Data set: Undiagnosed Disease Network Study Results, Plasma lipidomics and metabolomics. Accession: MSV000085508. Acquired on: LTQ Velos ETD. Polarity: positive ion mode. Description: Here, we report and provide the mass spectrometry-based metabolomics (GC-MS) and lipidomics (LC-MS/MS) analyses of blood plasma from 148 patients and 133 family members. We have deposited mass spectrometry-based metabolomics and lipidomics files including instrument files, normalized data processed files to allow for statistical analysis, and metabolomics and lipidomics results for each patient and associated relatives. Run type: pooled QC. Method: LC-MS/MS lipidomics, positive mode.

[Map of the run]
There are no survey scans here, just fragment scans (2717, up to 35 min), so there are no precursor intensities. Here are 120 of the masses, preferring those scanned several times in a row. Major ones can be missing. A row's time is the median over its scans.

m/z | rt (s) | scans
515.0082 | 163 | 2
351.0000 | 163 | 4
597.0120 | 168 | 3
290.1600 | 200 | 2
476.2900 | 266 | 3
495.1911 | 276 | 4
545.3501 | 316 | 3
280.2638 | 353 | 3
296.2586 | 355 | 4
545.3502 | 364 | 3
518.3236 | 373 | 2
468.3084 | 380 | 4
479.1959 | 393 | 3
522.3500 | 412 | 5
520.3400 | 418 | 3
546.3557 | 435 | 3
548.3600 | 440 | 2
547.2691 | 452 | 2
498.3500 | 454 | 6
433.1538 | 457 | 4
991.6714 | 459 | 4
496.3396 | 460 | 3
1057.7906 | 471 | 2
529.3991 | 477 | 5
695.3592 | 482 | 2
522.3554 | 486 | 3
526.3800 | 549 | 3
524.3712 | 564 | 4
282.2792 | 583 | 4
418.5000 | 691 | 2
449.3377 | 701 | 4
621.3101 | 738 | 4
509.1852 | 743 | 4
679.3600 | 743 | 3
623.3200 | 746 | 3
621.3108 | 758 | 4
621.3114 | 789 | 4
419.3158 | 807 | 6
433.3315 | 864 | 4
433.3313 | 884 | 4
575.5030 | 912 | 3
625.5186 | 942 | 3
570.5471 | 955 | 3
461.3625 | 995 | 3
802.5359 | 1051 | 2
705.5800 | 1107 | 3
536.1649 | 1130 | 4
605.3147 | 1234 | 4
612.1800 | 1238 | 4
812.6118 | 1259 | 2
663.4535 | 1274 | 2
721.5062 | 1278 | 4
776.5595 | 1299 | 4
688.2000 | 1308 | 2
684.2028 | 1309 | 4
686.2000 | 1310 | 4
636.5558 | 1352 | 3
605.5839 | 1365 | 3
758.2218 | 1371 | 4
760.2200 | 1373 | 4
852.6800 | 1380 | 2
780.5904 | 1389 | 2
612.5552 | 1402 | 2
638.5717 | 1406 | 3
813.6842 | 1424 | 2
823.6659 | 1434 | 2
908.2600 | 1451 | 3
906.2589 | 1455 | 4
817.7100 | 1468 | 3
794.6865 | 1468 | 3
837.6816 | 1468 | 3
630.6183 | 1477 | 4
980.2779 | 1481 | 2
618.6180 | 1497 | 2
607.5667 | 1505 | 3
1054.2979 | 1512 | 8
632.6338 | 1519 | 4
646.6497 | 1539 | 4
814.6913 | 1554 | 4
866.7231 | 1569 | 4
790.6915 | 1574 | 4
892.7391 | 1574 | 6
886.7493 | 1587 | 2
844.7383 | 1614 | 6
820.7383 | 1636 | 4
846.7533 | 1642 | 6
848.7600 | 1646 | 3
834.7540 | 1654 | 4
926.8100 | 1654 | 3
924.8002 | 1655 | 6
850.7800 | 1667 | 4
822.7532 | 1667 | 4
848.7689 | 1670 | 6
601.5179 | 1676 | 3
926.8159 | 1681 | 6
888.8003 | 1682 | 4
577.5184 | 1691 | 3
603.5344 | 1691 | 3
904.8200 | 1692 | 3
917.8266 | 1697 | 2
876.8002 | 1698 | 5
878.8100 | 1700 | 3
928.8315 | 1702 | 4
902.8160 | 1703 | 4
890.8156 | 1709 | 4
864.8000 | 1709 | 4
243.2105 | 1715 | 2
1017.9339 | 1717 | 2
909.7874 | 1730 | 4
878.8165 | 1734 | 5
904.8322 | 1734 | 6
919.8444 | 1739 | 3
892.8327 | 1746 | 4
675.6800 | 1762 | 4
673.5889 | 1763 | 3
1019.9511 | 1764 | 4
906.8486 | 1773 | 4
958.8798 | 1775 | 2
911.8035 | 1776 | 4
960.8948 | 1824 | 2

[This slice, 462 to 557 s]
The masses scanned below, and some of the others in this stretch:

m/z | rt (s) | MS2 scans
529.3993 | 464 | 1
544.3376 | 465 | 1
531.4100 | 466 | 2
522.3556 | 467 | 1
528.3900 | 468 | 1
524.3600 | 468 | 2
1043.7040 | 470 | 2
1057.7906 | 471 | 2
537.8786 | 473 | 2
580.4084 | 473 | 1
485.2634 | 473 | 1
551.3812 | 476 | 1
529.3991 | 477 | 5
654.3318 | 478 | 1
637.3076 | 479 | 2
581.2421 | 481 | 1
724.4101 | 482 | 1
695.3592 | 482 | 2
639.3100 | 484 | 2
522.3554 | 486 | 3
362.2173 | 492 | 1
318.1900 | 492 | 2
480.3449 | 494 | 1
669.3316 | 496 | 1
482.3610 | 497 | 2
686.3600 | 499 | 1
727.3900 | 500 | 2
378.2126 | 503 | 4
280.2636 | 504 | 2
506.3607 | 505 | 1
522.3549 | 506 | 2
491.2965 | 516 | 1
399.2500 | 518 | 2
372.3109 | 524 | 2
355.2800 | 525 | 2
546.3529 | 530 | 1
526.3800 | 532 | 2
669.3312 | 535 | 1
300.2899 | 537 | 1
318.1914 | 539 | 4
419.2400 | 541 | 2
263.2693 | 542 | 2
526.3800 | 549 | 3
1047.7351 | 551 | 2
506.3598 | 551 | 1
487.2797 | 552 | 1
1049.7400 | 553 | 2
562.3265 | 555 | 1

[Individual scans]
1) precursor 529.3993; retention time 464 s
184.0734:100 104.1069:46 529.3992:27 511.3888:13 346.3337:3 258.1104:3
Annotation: Mass differences fit H2O to 511.3888. Candidate ion formulas, none certain: C32H53N2O4+, score 0.82; C25H58N2O7P+, score 0.15. If right, neutral C32H52N2O4, [M+H]+. Assuming C32H53N2O4+: assigned product ions: 511.3888 C32H51N2O3+, 104.1069 C5H14NO+.

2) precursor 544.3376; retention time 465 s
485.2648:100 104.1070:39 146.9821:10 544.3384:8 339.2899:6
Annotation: Tentatively the lipid LPC 18:1 (C26H52NO7P, [M+Na]+). This ion alone may not settle the call. Confidence 0.50.
Assigned peaks:
- 544.3384 precursor
- 485.2648 C23H43NaO7P+ (loss of C3H9N)
- 339.2899 C21H39O3+
- 146.9821 C2H5NaO4P+
- 104.1070 C5H14NO+

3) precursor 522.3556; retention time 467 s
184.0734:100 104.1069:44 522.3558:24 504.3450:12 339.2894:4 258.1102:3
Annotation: Comes out with scan 2, and together they fit one molecule, C26H52NO7P, as [M+Na]+ there and [M+H]+ here. LPC 18:1, C26H52NO7P, [M+H]+; lysophosphatidylcholine by its class-specific fragments.
Assigned peaks:
- 522.3558 precursor
- 504.3450 C26H51NO6P+ (loss of H2O)
- 184.0734 C5H15NO4P+
- 104.1069 C5H14NO+

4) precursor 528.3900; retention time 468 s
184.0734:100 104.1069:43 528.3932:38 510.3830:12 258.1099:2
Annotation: Fragments with one fitting formula: 104.1069 C5H14NO+. Candidate ion formulas, none certain: C28H55N3O4P+, score 0.08.

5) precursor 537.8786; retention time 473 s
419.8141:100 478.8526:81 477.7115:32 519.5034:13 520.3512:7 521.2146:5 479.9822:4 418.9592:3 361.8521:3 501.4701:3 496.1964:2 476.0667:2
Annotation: Likely inorganic or metal-containing ion. This scan alone may not settle the call. Confidence 0.78.

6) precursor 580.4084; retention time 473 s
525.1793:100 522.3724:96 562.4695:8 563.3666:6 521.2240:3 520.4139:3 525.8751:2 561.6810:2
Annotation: Best ion formula, uncertain: C28H59N3O7P+. This scan alone may not settle the call.

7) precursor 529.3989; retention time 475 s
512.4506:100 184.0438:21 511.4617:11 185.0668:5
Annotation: Best ion formula, uncertain: C32H53N2O4+. This scan alone may not settle the call. Much of the strong signal is not assigned to this ion.

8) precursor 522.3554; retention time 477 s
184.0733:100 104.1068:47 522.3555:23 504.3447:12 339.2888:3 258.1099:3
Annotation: lysophosphatidylcholine; LPC 18:1; C26H52NO7P; [M+H]+. The chain is known only by its carbons and double bonds.
Assigned peaks:
- 522.3555 precursor
- 504.3447 C26H51NO6P+ (loss of H2O)
- 184.0733 C5H15NO4P+
- 104.1068 C5H14NO+

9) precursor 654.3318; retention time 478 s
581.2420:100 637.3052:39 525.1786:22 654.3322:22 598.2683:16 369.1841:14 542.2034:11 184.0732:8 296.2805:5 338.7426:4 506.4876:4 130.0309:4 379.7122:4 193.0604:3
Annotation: Best ion formula, uncertain: C33H54NO8P2+. Confidence 0.58.
Assigned peaks:
- 654.3322 precursor
- 637.3052 C33H51O8P2+ (loss of NH3)
- 598.2683 C29H46NO8P2+ (loss of C4H8)
- 581.2420 C29H43O8P2+ (loss of C4H11N)
- 525.1786 C25H35O8P2+
- 369.1841 C19H30O5P+
- 184.0732 C5H15NO4P+
Chance of each structure for C33H50O8P2 [M+NH4]+:
- CC(C)(C)c1ccc(OP2(=O)OCC3(CO2)COP(=O)(Oc2ccc(C(C)(C)C)cc2C(C)(C)C)OC3)c(C(C)(C)C)c1 (33%)
- other (67%)

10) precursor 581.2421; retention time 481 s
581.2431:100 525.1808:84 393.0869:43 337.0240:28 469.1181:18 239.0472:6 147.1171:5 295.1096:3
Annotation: Mass differences fit C4H8 to 525.1808. Fragments with one fitting formula: 147.1171 C11H15+. Candidate ion formulas, none certain: C29H43O8P2+, score 0.20.

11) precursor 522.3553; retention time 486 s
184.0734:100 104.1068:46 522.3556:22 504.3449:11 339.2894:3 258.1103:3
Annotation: [M+H]+ of LPC 18:1, C26H52NO7P (rule-based lipid annotation).
Assigned peaks:
- 522.3556 precursor
- 504.3449 C26H51NO6P+ (loss of H2O)
- 184.0734 C5H15NO4P+
- 104.1068 C5H14NO+

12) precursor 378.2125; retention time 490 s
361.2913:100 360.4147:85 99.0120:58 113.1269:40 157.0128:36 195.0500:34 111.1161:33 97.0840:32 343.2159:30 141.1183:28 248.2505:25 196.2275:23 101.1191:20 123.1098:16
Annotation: Best ion formula, uncertain: C17H32NO8+. This scan alone may not settle the call.

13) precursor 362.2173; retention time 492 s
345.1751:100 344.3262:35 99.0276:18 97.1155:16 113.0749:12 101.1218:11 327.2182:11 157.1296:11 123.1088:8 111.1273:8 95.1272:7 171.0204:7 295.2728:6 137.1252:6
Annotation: The ion is C17H32NO7+. This scan alone may not settle the call.

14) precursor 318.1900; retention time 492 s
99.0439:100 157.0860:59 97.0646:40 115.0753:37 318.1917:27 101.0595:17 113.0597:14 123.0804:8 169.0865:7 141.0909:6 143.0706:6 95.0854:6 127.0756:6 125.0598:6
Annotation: Ion C15H28NO6+, likely [M+NH4]+ of C15H24O6; structure open. Confidence 0.93.
Assigned peaks:
- 318.1917 precursor
- 169.0865 C9H13O3+
- 157.0860 C8H13O3+
- 143.0706 C7H11O3+
- 141.0909 C8H13O2+
- 127.0756 C7H11O2+
- 125.0598 C7H9O2+
- 123.0804 C8H11O+
- 115.0753 C6H11O2+
- 113.0597 C6H9O2+
- 101.0595 C5H9O2+
- 99.0439 C5H7O2+
- 97.0646 C6H9O+
- 95.0854 C7H11+

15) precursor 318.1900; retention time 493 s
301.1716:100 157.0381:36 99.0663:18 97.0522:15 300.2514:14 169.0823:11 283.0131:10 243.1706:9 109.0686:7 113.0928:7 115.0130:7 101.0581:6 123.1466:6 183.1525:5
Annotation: The ion is C15H28NO6+. This scan alone may not settle the call. Much of the strong signal is not assigned to this ion.

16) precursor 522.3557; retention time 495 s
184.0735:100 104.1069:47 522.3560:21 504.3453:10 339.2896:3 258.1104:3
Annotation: Level 3: LPC 18:1 | C26H52NO7P | [M+H]+.
Assigned peaks:
- 522.3560 precursor
- 504.3453 C26H51NO6P+ (loss of H2O)
- 184.0735 C5H15NO4P+
- 104.1069 C5H14NO+

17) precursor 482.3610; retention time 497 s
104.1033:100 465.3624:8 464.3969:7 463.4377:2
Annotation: Best ion formula, uncertain: C24H53NO6P+. This scan alone may not settle the call.

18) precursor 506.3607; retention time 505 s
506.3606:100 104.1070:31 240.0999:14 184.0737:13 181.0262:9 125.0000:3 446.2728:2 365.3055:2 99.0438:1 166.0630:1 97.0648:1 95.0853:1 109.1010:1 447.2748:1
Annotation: Ion C26H53NO6P+, likely [M+H]+ of C26H52NO6P; structure open. Confidence 0.98.
Assigned peaks:
- 506.3606 precursor
- 365.3055 C23H41O3+
- 240.0999 C8H19NO5P+
- 184.0737 C5H15NO4P+
- 181.0262 C5H10O5P+
- 125.0000 C2H6O4P+
- 104.1070 C5H14NO+
- 99.0438 C5H7O2+

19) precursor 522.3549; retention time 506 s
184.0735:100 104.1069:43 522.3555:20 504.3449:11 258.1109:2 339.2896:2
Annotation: lysophosphatidylcholine; LPC 18:1; C26H52NO7P; [M+H]+. Double-bond position and branching are not determined.
Assigned peaks:
- 522.3555 precursor
- 504.3449 C26H51NO6P+ (loss of H2O)
- 184.0735 C5H15NO4P+
- 104.1069 C5H14NO+

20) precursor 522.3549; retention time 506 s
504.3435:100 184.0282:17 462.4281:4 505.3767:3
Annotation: The ion is C26H53NO7P+. This scan alone may not settle the call. Confidence 0.98.
Assigned peaks:
- 504.3435 C26H51NO6P+ (loss of H2O)
- 184.0282 C8H9O3P+•

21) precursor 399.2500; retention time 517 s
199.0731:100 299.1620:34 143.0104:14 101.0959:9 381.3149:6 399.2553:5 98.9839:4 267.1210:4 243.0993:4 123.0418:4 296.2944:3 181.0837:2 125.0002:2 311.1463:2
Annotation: Tentative: Tri(butoxyethyl)phosphate (C18H39O7P, [M+H]+), CCCCOCCOP(=O)(OCCOCCCC)OCCOCCCC, or a close isomer.
Assigned peaks:
- 399.2553 precursor
- 299.1620 C12H28O6P+
- 243.0993 C8H20O6P+
- 199.0731 C6H16O5P+
- 143.0104 C2H8O5P+
- 125.0002 C2H6O4P+
- 101.0959 C6H13O+
- 98.9839 H4O4P+

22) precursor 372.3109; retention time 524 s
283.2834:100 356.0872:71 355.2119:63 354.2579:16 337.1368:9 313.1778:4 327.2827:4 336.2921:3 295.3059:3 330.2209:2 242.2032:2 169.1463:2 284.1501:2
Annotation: Best ion formula, uncertain: C21H42NO4+.

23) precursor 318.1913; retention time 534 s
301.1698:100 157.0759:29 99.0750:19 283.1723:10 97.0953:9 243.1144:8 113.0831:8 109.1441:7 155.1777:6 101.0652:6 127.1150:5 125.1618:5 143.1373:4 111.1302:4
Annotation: The ion is C15H28NO6+. This scan alone may not settle the call. Much of the strong signal is not assigned to this ion.

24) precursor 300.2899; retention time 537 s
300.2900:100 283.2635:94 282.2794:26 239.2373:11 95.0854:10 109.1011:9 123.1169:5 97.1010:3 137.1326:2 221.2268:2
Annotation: Likely Palmitoylethanolamide, CCCCCCCCCCCCCCCC(=O)NCCO or a close isomer (C18H37NO2, [M+H]+). Confidence 0.74.
Assigned peaks:
- 300.2900 precursor
- 283.2635 C18H35O2+ (loss of NH3)
- 282.2794 C18H36NO+ (loss of H2O)
- 239.2373 C16H31O+ (loss of C2H7NO)
- 123.1169 C9H15+
- 109.1011 C8H13+
- 95.0854 C7H11+

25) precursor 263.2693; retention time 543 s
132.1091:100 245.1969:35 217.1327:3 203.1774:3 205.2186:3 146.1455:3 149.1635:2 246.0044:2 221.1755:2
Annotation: Best ion formula, uncertain: C14H35N2O2+. This scan alone may not settle the call. Much of the strong signal is not assigned to this ion.

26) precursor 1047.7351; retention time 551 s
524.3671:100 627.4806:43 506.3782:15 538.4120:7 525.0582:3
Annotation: The ion is C52H109N2O14P2+. This scan alone may not settle the call. Much of the strong signal is not assigned to this ion.

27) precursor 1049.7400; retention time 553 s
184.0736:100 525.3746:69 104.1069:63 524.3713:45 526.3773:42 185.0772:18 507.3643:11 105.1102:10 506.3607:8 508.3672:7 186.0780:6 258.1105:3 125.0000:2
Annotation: The ion is C52H109N2O14P2+. The selected precursor is its M+2 isotope peak.

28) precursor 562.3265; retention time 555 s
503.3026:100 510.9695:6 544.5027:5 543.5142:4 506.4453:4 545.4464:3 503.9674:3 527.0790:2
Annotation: The ion is C26H54KNO7P+. This scan alone may not settle the call. Much of the strong signal is not assigned to this ion.

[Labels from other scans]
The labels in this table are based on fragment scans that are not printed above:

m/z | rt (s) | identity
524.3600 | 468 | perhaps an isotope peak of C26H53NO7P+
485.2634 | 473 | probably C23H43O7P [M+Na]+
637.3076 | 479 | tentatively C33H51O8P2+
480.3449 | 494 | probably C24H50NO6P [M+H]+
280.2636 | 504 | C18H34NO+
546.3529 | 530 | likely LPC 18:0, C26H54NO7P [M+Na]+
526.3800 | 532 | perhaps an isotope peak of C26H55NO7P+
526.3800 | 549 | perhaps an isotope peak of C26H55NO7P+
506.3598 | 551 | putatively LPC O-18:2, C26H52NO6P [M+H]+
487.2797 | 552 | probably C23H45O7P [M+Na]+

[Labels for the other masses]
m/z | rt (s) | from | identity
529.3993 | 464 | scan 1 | unknown
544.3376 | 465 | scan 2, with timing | probably [M+Na]+ of the molecule that gives 522.3556 (LPC 18:1)
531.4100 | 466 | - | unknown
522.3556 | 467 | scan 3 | LPC 18:1, C26H52NO7P [M+H]+
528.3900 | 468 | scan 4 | unknown
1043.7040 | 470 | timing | probably [2M+H]+ of the molecule that gives 522.3556 (LPC 18:1)
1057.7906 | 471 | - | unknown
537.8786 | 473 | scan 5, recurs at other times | probably an inorganic or metal-containing ion (perhaps background, or a peak's tail)
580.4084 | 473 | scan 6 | tentatively C28H59N3O7P+
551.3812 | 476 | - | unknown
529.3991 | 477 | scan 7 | tentatively C32H53N2O4+ (the spectrum may be mixed)
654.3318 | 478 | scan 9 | tentatively C33H54NO8P2+
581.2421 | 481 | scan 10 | unknown
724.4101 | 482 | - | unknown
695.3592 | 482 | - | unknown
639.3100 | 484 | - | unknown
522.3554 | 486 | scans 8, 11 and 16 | LPC 18:1, C26H52NO7P [M+H]+
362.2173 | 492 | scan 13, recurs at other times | probably C17H32NO7+ (perhaps background, or a peak's tail)
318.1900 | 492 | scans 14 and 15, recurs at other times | probably C15H24O6 [M+NH4]+ (perhaps background, or a peak's tail)
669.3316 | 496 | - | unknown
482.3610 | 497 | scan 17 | tentatively C24H53NO6P+
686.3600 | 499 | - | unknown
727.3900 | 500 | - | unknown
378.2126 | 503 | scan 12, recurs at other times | tentatively C17H32NO8+ (perhaps background, or a peak's tail)
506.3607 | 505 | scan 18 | probably C26H52NO6P [M+H]+
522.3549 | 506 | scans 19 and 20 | LPC 18:1, C26H52NO7P [M+H]+
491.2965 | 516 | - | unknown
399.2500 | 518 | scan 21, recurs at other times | tentatively Tri(butoxyethyl)phosphate or an isomer, C18H39O7P [M+H]+, usually a lab contaminant (perhaps background, or a peak's tail)
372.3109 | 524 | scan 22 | tentatively C21H42NO4+
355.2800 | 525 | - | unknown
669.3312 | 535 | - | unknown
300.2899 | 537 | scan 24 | likely Palmitoylethanolamide or an isomer, C18H37NO2 [M+H]+
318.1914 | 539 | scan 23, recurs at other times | probably C15H28NO6+ (the spectrum may be mixed) (perhaps background, or a peak's tail)
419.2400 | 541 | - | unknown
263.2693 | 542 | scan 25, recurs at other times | tentatively C14H35N2O2+ (the spectrum may be mixed) (perhaps background, or a peak's tail)
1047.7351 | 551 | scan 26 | probably C52H109N2O14P2+ (the spectrum may be mixed)
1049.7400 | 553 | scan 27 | perhaps an isotope peak of C52H109N2O14P2+
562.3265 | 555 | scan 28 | probably C26H54KNO7P+ (the spectrum may be mixed)

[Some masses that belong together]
- At 467 s, 3 masses probably come from one molecule, LPC 18:1 (C26H52NO7P): 522.3556 [M+H]+, 544.3376 [M+Na]+ and 1043.7040 [2M+H]+.